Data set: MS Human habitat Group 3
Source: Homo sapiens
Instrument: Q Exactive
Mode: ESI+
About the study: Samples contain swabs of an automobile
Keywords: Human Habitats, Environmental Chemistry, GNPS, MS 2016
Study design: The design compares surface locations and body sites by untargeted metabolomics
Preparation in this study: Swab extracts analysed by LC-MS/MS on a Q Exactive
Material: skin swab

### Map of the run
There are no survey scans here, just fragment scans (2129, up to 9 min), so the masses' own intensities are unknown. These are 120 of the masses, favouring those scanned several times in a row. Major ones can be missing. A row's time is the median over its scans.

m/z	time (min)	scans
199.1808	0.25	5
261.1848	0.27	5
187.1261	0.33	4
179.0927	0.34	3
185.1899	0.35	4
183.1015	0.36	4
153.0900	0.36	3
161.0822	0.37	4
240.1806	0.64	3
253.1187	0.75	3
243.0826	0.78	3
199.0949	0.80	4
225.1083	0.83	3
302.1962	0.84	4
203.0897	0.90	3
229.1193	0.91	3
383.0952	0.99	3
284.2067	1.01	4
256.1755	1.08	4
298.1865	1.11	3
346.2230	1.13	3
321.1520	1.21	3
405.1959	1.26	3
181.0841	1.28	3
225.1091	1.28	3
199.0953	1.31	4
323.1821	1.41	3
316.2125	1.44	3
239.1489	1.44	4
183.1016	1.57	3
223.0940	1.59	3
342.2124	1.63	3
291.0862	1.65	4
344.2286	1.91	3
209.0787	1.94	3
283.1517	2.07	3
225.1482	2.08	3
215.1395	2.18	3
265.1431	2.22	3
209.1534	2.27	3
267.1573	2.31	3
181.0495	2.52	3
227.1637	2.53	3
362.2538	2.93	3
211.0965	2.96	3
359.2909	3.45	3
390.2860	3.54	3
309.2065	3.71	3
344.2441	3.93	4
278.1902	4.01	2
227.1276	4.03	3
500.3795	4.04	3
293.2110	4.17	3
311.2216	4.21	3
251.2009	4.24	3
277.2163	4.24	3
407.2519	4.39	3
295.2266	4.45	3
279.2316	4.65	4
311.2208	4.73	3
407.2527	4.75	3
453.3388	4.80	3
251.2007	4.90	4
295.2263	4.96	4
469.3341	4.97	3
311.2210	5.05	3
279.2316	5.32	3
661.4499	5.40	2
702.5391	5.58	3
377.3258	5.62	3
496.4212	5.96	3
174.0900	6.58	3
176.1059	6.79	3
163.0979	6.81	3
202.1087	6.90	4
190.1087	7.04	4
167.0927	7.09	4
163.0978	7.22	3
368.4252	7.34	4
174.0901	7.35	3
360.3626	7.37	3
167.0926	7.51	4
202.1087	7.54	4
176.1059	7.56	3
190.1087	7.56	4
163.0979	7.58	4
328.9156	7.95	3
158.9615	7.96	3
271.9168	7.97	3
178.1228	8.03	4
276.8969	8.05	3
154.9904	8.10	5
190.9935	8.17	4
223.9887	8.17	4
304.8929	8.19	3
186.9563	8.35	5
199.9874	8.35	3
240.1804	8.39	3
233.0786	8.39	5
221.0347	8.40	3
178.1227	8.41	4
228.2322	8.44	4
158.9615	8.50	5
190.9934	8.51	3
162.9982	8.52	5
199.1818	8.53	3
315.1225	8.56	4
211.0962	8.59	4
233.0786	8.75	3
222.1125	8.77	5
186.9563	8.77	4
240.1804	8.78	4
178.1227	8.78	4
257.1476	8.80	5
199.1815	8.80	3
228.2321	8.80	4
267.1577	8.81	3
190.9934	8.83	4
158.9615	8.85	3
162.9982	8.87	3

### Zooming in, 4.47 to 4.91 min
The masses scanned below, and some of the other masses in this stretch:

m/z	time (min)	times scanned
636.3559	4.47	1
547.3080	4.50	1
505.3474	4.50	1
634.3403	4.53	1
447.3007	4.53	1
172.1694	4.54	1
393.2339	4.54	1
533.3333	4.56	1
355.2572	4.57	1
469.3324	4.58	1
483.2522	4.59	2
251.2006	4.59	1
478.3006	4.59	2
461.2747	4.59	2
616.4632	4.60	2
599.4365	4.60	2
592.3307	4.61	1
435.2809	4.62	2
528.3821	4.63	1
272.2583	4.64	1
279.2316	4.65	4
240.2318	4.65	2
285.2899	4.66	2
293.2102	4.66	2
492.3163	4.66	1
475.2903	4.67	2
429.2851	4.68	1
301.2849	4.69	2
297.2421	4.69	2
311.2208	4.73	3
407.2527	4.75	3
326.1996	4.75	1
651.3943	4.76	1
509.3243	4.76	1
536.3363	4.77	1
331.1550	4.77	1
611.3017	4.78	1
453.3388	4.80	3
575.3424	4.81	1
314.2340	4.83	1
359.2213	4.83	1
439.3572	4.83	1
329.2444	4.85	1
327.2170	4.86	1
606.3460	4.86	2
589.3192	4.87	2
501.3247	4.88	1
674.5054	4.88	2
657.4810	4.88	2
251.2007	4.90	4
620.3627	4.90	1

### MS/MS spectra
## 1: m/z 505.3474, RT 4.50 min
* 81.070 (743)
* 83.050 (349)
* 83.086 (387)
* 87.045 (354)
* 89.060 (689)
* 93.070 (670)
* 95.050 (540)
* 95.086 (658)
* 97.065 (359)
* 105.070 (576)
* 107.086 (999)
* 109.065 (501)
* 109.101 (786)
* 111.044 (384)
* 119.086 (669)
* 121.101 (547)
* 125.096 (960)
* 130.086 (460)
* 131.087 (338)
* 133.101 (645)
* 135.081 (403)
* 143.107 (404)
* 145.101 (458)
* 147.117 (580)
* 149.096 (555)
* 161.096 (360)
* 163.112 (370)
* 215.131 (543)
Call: Fragments with one fitting formula: 109.101 C8H13+, 107.086 C8H11+, 93.070 C7H9+, 89.060 C4H9O2+, 81.070 C6H9+. Formula candidates: C25H49N2O8+ 0.33.

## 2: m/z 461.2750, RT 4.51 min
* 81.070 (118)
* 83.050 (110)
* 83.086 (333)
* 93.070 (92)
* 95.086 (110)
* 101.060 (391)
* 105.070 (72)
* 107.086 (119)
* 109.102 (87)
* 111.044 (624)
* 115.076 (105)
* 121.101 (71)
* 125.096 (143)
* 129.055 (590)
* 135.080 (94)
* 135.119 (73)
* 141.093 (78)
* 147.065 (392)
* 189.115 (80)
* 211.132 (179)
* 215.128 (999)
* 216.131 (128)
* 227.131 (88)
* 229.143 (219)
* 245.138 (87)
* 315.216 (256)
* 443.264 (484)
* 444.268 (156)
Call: Mass differences fit H2O to 443.264. Fragment formulas: 215.128 C11H19O4+, 129.055 C6H9O3+, 111.044 C6H7O2+. C23H41O9+; most likely C23H40O9 as [M+H]+. No structure assigned. (p = 0.78)

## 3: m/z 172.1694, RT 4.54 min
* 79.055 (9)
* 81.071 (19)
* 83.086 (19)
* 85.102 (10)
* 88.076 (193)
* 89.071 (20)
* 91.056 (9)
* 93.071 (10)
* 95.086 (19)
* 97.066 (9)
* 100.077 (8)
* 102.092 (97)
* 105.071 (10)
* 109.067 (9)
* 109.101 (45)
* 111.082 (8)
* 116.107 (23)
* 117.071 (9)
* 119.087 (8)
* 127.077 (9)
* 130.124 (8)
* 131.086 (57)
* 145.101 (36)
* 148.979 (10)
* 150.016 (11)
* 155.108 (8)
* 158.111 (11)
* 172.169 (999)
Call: Mass differences fit C4H8 to 116.107. Tentative composition C10H22NO+. The call may need more than this one scan. (p = 0.55)

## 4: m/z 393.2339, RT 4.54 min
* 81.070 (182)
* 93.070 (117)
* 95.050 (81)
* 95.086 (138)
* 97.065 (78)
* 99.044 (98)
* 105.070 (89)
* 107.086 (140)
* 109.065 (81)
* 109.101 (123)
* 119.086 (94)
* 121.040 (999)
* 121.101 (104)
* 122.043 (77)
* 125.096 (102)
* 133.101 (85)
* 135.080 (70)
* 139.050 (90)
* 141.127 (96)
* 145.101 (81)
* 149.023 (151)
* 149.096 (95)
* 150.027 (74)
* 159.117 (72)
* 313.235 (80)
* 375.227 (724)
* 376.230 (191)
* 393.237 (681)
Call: Fragments with one fitting formula: 109.101 C8H13+, 107.086 C8H11+, 95.086 C7H11+, 93.070 C7H9+, 81.070 C6H9+.

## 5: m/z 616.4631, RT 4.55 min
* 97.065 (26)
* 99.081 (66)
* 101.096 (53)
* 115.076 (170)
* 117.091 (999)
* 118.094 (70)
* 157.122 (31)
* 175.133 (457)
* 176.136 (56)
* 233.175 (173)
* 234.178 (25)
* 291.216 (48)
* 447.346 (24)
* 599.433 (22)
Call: Assigned ions: 175.133 C9H19O3+, 117.091 C6H13O2+. [M+NH4]+ of C30H62O11: PPG (10), CC(O)COC(C)COC(C)COC(C)COC(C)COC(C)COC(C)COC(C)COC(C)COC(C)CO, or an isomer much like it. (p = 0.95). Class: Organooxygen compounds.
Structure candidates for C30H62O11 [M+NH4]+, most likely first:
- 48% PPG (10), CC(O)COC(C)COC(C)COC(C)COC(C)COC(C)COC(C)COC(C)COC(C)COC(C)CO
- 10% CC(O)COC(C)COC(C)COC(C)COC(C)COCC(C)OCC(C)OCC(C)OCC(C)OCC(C)O
- 42% something else

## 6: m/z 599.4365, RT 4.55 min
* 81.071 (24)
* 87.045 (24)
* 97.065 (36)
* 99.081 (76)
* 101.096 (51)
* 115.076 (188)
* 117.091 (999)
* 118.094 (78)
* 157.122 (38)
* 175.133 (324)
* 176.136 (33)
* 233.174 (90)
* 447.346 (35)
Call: Elutes with scan 5, and together they fit one molecule, C30H62O11, as [M+NH4]+ there and [M+H]+ here. Assigned ions: 175.133 C9H19O3+, 117.091 C6H13O2+. [M+H]+ of C30H62O11; best candidate, uncertain: PPG (10), CC(O)COC(C)COC(C)COC(C)COC(C)COC(C)COC(C)COC(C)COC(C)COC(C)CO. (p = 0.51).
Structure candidates for C30H62O11 [M+H]+, most likely first:
- 51% PPG (10), CC(O)COC(C)COC(C)COC(C)COC(C)COC(C)COC(C)COC(C)COC(C)COC(C)CO
- 9% CC(O)COC(C)COC(C)COC(C)COC(C)COCC(C)OCC(C)OCC(C)OCC(C)OCC(C)O
- 40% something else

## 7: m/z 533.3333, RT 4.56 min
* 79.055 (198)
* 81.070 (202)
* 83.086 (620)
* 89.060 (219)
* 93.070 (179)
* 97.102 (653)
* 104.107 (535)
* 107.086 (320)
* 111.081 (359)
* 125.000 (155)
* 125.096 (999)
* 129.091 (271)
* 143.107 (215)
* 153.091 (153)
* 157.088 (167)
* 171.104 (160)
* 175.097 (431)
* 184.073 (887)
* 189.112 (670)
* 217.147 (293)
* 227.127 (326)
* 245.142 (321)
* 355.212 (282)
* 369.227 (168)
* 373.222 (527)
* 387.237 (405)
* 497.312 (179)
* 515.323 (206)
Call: Mass differences fit H2O to 515.323, 2 H2O to 497.312. Fragments with one fitting formula: 111.081 C7H11O+, 107.086 C8H11+, 104.107 C5H14NO+, 97.102 C7H13+, 83.086 C6H11+. Formula candidates: C28H45N4O6+ 0.31; C26H50N2O7P+ 0.16.

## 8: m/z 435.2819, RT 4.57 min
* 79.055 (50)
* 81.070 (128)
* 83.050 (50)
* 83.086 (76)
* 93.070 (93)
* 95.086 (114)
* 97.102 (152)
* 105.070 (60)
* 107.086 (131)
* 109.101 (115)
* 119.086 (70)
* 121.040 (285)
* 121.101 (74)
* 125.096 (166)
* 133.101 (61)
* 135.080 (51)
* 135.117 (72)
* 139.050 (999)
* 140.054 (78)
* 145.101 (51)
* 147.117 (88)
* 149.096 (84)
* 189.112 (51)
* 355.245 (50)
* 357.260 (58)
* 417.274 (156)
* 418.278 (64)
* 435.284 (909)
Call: Mass differences fit H2O to 417.274. Fragments with one fitting formula: 139.050 C6H7N2O2+, 109.101 C8H13+, 107.086 C8H11+, 97.102 C7H13+, 81.070 C6H9+.

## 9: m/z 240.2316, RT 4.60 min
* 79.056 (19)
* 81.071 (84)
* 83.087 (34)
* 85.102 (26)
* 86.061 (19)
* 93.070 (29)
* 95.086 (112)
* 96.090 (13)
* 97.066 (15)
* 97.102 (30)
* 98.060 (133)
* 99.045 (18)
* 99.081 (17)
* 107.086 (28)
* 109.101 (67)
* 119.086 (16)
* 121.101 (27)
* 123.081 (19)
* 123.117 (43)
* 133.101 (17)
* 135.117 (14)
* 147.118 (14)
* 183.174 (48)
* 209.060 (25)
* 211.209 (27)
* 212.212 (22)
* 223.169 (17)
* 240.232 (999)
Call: Tentative composition C15H30NO+. (p = 0.77)

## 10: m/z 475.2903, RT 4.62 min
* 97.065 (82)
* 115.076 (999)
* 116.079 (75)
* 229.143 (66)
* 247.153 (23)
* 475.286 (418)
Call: The ion is C24H43O9+. This scan alone may not settle the call. (p = 0.90)

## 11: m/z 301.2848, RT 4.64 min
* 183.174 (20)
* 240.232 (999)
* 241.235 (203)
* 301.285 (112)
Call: [M+H]+ of C17H36N2O2; probably lauramidopropyl dimethylamine oxide, CCCCCCCCCCCC(=O)NCCC[N+](C)(C)[O-] or a near isomer. (p = 0.76) Class: Fatty Acyls.

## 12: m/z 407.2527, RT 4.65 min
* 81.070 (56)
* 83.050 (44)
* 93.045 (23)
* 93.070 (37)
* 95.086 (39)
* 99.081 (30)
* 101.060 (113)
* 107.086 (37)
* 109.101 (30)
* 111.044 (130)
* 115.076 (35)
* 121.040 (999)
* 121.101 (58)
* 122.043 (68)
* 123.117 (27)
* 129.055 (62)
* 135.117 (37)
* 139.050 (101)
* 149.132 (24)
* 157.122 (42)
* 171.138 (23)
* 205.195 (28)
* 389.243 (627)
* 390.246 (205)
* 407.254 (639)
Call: Mass differences fit H2O to 389.243. Tentative composition C22H35N2O5+. This scan alone may not settle the call. (p = 0.73).
Structure candidates for C22H34N2O5 [M+H]+, most likely first:
- 11% O=C(O)CCCCCCCCCCCCCCC(=O)Nc1ncccc1C(=O)O (in silico)
- 89% something else

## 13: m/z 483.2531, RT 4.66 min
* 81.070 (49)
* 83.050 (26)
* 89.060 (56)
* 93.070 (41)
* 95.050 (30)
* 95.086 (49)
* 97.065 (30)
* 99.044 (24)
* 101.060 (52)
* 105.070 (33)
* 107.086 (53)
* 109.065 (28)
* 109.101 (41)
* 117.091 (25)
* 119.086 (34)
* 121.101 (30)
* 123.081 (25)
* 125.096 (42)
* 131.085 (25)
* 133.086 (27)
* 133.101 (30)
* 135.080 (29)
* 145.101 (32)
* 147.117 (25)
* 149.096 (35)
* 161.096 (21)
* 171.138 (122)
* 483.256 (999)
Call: Fragments with one fitting formula: 107.086 C8H11+, 101.060 C5H9O2+, 95.086 C7H11+, 89.060 C4H9O2+, 81.070 C6H9+.

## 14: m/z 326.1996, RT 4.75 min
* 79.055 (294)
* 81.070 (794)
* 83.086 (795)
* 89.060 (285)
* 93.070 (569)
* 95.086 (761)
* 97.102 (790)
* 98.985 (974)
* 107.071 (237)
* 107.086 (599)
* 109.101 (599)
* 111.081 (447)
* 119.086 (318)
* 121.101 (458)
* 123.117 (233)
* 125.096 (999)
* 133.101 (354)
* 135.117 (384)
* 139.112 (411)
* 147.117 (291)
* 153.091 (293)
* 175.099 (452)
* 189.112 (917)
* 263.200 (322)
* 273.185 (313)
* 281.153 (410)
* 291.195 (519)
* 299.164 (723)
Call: Fragments with one fitting formula: 109.101 C8H13+, 97.102 C7H13+, 95.086 C7H11+, 83.086 C6H11+, 81.070 C6H9+.

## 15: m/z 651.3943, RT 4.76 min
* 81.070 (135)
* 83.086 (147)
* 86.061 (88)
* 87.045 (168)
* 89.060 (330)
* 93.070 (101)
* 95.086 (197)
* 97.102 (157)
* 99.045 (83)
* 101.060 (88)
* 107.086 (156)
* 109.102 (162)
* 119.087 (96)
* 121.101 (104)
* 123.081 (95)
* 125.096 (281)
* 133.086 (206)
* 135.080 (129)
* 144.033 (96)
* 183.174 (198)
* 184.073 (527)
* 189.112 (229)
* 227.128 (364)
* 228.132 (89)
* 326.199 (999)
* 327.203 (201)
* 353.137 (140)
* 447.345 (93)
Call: The ion at 326.199 would be the monomer if this is a proton-bound dimer. Fragments with one fitting formula: 125.096 C8H13O+, 109.102 C8H13+, 95.086 C7H11+, 89.060 C4H9O2+, 87.045 C4H7O2+.

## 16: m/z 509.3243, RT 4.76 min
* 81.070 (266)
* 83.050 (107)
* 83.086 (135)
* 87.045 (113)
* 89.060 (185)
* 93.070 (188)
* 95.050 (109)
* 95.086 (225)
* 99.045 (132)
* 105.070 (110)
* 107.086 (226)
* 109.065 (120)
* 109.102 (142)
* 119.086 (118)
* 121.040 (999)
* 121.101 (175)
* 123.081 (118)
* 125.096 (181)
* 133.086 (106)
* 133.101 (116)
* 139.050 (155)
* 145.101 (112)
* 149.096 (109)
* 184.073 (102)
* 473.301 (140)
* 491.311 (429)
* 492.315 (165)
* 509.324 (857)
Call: C30H46NaO5+; most likely C30H46O5 as [M+Na]+. No structure assigned. (p = 0.78)

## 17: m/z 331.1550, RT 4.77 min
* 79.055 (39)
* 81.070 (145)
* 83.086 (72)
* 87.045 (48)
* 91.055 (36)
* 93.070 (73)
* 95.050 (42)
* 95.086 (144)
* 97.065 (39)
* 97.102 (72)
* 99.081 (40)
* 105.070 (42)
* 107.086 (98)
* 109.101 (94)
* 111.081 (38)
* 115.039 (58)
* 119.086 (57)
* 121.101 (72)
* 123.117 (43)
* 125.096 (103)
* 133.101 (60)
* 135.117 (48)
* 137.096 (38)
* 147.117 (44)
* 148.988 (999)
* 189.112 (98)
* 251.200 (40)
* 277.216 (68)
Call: Fragments with one fitting formula: 109.101 C8H13+, 107.086 C8H11+, 95.086 C7H11+, 93.070 C7H9+, 81.070 C6H9+.

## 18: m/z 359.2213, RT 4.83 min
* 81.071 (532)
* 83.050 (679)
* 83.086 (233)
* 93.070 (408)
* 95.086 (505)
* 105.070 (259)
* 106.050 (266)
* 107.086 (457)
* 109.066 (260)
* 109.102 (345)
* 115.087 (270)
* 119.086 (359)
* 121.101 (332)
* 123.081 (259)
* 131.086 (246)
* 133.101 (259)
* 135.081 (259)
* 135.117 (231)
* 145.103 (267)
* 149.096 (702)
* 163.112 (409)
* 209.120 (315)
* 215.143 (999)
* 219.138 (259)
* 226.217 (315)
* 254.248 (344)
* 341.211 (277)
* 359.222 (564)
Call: Mass differences fit H2O to 341.211. Fragments: 215.143 C15H19O+, 149.096 C10H13O+. C22H31O4+; most likely C22H30O4 as [M+H]+. No structure assigned. (p = 0.72)

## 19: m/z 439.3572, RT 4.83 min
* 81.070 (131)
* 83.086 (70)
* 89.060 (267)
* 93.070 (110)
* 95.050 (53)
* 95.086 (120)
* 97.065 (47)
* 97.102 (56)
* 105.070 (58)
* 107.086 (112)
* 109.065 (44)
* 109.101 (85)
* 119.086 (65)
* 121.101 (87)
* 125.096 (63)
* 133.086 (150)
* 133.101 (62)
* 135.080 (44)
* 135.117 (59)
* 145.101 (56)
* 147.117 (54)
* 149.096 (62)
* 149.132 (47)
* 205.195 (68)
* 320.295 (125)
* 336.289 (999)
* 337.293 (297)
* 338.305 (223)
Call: Fragments with one fitting formula: 107.086 C8H11+, 95.086 C7H11+, 93.070 C7H9+, 89.060 C4H9O2+, 81.070 C6H9+.

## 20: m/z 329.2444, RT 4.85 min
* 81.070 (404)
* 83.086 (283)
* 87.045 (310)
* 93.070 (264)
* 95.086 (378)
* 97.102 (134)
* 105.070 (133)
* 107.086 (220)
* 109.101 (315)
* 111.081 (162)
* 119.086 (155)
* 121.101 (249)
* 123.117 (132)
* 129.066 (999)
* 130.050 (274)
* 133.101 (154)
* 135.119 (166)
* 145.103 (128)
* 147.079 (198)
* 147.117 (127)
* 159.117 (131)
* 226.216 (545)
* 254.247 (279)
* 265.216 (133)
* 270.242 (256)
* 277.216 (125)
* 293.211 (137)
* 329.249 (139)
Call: Tentative composition C20H34NaO2+. This ion alone may not settle the call. (p = 0.59)

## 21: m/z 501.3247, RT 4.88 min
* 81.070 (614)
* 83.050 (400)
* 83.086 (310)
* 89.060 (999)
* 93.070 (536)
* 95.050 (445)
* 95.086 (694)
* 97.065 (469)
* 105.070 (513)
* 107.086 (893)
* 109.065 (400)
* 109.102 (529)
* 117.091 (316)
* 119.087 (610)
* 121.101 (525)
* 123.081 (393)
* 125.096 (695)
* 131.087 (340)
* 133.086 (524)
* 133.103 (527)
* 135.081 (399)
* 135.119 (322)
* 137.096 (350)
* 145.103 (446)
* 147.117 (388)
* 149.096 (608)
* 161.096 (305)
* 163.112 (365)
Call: Fragments with one fitting formula: 125.096 C8H13O+, 107.086 C8H11+, 95.086 C7H11+, 89.060 C4H9O2+, 81.070 C6H9+.

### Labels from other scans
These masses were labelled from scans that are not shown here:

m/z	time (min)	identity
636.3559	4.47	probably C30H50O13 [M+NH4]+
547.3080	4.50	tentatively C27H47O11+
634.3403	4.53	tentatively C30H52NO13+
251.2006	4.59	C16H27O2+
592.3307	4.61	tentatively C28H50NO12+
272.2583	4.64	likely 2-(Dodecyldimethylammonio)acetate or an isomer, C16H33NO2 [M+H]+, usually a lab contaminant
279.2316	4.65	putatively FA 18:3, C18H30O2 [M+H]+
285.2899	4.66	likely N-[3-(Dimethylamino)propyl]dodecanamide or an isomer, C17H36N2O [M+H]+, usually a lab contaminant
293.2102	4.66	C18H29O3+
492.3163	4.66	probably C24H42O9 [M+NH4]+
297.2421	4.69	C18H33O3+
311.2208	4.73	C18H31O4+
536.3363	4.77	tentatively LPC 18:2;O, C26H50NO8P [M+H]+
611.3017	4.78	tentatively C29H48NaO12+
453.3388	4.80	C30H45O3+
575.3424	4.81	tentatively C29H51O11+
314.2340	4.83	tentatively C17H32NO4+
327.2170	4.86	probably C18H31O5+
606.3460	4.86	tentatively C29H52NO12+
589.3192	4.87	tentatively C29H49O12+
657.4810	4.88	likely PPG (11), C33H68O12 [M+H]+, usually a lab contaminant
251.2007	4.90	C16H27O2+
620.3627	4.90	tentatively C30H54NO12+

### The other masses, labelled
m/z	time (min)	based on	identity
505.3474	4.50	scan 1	no label
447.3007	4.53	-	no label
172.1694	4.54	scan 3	tentatively C10H22NO+
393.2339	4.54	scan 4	no label
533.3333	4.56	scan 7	no label
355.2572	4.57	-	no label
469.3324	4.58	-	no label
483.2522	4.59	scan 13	no label
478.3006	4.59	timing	probably [M+NH4]+ of the molecule that gives 461.2747 (C23H40O9)
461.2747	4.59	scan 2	probably C23H40O9 [M+H]+
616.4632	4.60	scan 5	PPG (10) or an isomer, C30H62O11 [M+NH4]+, usually a lab contaminant
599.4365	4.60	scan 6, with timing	probably [M+H]+ of the molecule that gives 616.4632 (PPG (10) or an isomer), usually a lab contaminant
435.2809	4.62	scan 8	no label
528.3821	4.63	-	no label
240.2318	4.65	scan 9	tentatively C15H30NO+
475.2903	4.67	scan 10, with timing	probably [M+H]+ of the molecule that gives 492.3163 (C24H42O9)
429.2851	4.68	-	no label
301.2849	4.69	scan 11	likely lauramidopropyl dimethylamine oxide or an isomer, C17H36N2O2 [M+H]+, usually a lab contaminant
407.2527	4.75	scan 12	tentatively C22H35N2O5+
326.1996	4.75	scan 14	no label
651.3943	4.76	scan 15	no label
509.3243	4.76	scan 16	probably C30H46O5 [M+Na]+
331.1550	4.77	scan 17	no label
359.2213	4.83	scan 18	probably C22H30O4 [M+H]+
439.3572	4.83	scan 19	no label
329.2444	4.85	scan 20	tentatively C20H34NaO2+
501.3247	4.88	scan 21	no label
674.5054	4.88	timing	probably [M+NH4]+ of the molecule that gives 657.4810 (likely PPG (11)), usually a lab contaminant

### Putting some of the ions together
- At 4.59 min, 2 masses probably come from one molecule, C23H40O9: 461.2747 [M+H]+ and 478.3006 [M+NH4]+.
- At 4.60 min, 2 masses probably come from one molecule, PPG (10) or an isomer (C30H62O11), usually a lab contaminant: 616.4632 [M+NH4]+ and 599.4365 [M+H]+.
- At 4.66 min, 2 masses probably come from one molecule, C24H42O9: 492.3163 [M+NH4]+ and 475.2903 [M+H]+.
- At 4.88 min, 2 masses probably come from one molecule, likely PPG (11) (C33H68O12), usually a lab contaminant: 657.4810 [M+H]+ and 674.5054 [M+NH4]+.